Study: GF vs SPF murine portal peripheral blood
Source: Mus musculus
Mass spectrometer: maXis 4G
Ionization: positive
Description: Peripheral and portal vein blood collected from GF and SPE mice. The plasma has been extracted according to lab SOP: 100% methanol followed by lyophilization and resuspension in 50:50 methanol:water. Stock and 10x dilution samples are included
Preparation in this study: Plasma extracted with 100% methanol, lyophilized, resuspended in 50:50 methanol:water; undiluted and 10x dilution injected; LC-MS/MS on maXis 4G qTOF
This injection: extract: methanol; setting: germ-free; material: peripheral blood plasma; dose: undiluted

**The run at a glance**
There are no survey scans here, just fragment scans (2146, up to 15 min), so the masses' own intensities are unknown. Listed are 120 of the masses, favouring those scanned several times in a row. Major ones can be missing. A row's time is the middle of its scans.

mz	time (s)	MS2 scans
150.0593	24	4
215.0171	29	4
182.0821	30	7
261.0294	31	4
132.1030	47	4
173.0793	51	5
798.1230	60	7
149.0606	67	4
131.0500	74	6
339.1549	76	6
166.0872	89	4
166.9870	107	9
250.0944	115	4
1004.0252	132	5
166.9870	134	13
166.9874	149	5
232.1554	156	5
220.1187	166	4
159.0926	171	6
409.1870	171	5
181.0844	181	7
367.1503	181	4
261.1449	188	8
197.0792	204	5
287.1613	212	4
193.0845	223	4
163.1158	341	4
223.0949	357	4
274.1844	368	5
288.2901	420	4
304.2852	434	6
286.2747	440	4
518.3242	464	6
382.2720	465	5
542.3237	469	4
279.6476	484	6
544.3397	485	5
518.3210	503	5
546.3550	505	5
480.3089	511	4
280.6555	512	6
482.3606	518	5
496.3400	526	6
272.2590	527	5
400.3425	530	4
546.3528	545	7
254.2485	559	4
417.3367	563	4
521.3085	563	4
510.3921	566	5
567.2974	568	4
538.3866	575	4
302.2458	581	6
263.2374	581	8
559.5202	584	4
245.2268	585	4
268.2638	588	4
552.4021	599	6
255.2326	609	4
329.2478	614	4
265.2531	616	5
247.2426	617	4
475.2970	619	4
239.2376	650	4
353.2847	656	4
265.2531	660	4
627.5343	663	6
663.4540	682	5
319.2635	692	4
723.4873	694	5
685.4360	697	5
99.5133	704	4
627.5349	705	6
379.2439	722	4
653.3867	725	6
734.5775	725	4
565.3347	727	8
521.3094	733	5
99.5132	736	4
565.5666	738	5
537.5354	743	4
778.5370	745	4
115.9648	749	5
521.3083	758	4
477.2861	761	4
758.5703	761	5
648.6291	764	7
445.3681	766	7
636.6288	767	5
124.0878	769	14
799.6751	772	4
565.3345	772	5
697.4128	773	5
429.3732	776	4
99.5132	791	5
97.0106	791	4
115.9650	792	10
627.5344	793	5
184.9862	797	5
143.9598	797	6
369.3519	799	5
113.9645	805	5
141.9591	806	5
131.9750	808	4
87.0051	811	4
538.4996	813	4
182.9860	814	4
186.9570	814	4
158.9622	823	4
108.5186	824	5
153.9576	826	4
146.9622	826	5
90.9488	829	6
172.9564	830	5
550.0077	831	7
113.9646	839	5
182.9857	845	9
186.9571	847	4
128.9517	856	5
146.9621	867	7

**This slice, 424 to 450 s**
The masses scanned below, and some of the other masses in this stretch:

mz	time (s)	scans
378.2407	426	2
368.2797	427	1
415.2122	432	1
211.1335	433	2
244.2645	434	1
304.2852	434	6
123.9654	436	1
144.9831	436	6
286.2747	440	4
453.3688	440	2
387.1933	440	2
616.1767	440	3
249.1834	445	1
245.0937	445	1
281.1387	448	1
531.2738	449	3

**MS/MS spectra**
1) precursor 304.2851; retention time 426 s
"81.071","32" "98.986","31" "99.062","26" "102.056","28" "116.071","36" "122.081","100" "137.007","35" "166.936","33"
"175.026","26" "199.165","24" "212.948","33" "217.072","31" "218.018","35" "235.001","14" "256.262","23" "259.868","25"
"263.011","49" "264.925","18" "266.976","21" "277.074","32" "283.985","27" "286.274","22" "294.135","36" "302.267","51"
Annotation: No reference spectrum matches. No formula scored well. Precursor loses H2O to 286.274. Low-mass fragments fit 122.081 C4H12NO3+, 102.056 C4H8NO2+, 81.071 C6H9+.

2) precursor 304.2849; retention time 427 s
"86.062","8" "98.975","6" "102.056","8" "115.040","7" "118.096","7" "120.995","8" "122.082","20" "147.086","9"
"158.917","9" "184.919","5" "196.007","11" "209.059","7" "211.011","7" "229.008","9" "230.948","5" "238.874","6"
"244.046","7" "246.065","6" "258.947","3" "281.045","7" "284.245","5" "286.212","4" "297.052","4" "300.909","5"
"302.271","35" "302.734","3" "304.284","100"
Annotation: Tentative composition C17H38NO3+.

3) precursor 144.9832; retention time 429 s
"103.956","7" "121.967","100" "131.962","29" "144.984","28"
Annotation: Reads as inorganic or metal-containing ion.

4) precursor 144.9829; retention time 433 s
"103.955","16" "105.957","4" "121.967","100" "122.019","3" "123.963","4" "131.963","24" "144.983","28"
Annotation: Reads as inorganic or metal-containing ion. A better scan would help confirm this.

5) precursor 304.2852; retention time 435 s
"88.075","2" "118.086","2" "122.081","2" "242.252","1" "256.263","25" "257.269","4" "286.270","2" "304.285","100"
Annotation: Tentative composition C17H38NO3+. A better scan would help confirm this.
Fragment ions:
- 88.075 = C4H10NO+
- 118.086 = C5H12NO2+ (loss of C12H26O)
- 122.081 = C4H12NO3+ (loss of C13H26)
- 256.263 = C16H34NO+ (loss of CH4O2)
- 304.285 = C17H38NO3+ (precursor)

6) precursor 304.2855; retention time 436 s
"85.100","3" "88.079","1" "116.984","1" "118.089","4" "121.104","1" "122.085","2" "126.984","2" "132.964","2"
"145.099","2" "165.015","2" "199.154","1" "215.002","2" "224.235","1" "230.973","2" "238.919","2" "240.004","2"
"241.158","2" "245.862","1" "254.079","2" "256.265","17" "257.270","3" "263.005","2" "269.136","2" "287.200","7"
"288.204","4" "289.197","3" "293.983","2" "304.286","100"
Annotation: Tentative composition C17H38NO3+.

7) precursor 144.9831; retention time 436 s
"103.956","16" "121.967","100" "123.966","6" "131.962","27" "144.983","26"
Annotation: Reads as inorganic or metal-containing ion. A better scan would help confirm this.

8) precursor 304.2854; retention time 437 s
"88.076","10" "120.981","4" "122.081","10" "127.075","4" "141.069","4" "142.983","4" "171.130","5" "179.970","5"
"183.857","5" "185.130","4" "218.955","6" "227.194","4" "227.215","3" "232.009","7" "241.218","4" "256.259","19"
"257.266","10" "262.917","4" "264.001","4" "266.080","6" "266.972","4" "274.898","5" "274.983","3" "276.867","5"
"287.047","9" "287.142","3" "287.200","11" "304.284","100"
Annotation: Tentative composition C17H38NO3+. A better scan would help confirm this.

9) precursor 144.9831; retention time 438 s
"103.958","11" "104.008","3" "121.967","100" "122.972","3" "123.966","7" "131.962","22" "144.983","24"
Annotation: Reads as inorganic or metal-containing ion. A better scan would help confirm this.

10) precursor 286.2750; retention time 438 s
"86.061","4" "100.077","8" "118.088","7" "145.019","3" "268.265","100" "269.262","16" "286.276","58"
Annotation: The ion is C17H36NO2+. A better scan would help confirm this.
Ranked candidates for C17H35NO2 [M+H]+:
- 5% 3-dehydro-15-methylhexadecasphinganine, CC(C)CCCCCCCCCCCC(=O)C(N)CO
- 95% not listed
Fragment ions:
- 86.061 = C4H8NO+
- 100.077 = C5H10NO+ (loss of C12H26O)
- 118.088 = C5H12NO2+ (loss of C12H24)
- 268.265 = C17H34NO+ (loss of H2O)
- 286.276 = C17H36NO2+ (precursor)

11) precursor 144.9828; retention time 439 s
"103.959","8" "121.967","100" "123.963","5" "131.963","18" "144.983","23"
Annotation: Reads as inorganic or metal-containing ion. A better scan would help confirm this.

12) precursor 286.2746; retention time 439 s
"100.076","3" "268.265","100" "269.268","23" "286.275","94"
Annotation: Ion C17H36NO2+, likely [M+H]+ of C17H35NO2; structure open.
Fragment ions:
- 268.265 = C17H34NO+ (loss of H2O)
- 286.275 = C17H36NO2+ (precursor)

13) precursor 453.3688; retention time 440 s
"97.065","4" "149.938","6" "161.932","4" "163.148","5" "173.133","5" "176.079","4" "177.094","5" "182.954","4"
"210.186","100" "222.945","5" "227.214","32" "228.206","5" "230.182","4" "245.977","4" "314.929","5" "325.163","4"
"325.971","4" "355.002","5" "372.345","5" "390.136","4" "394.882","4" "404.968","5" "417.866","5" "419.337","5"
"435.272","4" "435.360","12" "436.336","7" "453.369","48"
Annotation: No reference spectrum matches. Candidate ion formulas, none certain: C26H49N2O4+, score 0.79. If right, neutral C26H48N2O4, [M+H]+. Under C26H49N2O4+: assigned ions: 435.360 C26H47N2O3+, 227.214 C13H27N2O+, 210.186 C13H24NO+, 173.133 C13H17+, 163.148 C12H19+, 97.065 C6H9O+. Precursor loses H2O to 435.360.

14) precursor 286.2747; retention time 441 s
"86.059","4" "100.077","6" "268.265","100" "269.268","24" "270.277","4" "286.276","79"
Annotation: The ion is C17H36NO2+. A better scan would help confirm this.
Ranked candidates for C17H35NO2 [M+H]+:
- 5% 3-dehydro-15-methylhexadecasphinganine, CC(C)CCCCCCCCCCCC(=O)C(N)CO
- 95% not listed
Fragment ions:
- 100.077 = C5H10NO+ (loss of C12H26O)
- 268.265 = C17H34NO+ (loss of H2O)
- 286.276 = C17H36NO2+ (precursor)

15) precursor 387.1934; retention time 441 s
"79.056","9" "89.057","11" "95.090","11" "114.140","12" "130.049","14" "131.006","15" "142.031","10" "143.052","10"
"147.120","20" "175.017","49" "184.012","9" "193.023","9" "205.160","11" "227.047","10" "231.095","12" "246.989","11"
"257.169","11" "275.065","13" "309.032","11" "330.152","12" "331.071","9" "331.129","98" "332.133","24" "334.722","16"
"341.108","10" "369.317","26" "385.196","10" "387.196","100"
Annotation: Tentatively C#CCCCCC(=O)NC(=O)CC(NC(=O)CCc1ccc(C)cc1)C(=O)O or a related isomer (C21H26N2O5, [M+H]+).

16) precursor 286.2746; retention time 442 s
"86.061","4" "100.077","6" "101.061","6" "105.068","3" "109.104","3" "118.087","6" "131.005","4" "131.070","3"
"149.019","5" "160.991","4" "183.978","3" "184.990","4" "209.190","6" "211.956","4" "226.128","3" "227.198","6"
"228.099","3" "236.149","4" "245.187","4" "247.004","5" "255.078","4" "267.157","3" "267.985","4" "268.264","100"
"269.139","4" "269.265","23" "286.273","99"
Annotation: Ion C17H36NO2+, likely [M+H]+ of C17H35NO2; structure open.
Fragment ions:
- 100.077 = C5H10NO+ (loss of C12H26O)
- 101.061 = C5H9O2+ (loss of C12H27N)
- 118.087 = C5H12NO2+ (loss of C12H24)
- 209.190 = C14H25O+
- 268.264 = C17H34NO+ (loss of H2O)
- 286.273 = C17H36NO2+ (precursor)

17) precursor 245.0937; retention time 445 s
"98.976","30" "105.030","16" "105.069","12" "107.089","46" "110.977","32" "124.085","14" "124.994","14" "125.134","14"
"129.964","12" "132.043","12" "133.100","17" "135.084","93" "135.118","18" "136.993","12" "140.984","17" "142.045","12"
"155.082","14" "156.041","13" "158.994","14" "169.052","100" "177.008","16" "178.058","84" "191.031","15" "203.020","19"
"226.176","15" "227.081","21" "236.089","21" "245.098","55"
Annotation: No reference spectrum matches. No formula scored well. Low-mass fragments fit 135.118 C10H15+, 125.134 C9H17+.

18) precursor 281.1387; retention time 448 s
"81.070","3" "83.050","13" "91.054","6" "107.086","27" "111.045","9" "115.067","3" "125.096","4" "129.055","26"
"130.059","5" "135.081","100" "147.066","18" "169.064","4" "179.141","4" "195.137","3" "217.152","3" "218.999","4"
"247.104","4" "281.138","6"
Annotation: The ion is C15H21O5+.
Ranked candidates for C15H22O6 [M+H-H2O]+:
- 10% Cc1ccc(C2OC(CO)C(O)C(C(O)CO)O2)cc1C
- 5% Cc1ccc(C2OCC(O)C(C(O)C(O)CO)O2)cc1C
- 85% not listed
Fragment ions:
- 83.050 = C5H7O+ (loss of C10H14O4)
- 91.054 = C7H7+ (loss of C8H14O5)
- 107.086 = C8H11+ (loss of C7H10O5)
- 111.045 = C6H7O2+ (loss of C9H14O3)
- 129.055 = C6H9O3+ (loss of C9H12O2)
- 135.081 = C9H11O+ (loss of C6H10O4)
- 147.066 = C6H11O4+ (loss of C9H10O)
- 281.138 = C15H21O5+ (precursor)

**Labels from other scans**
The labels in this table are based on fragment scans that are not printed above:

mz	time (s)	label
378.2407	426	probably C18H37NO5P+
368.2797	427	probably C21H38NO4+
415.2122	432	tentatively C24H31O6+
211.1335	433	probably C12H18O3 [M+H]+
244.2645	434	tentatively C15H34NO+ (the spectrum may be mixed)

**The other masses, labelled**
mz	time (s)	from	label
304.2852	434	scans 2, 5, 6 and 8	tentatively C17H38NO3+
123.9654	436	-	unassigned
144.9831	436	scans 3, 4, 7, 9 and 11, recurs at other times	probably an inorganic or metal-containing ion (perhaps background, or a peak's tail)
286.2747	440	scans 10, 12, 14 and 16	probably C17H35NO2 [M+H]+
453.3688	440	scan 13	unassigned
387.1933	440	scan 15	tentatively C#CCCCCC(=O)NC(=O)CC(NC(=O)CCc1ccc(C)cc1)C(=O)O or an isomer, C21H26N2O5 [M+H]+
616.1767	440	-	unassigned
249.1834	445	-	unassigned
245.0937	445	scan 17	unassigned
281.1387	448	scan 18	C15H21O5+
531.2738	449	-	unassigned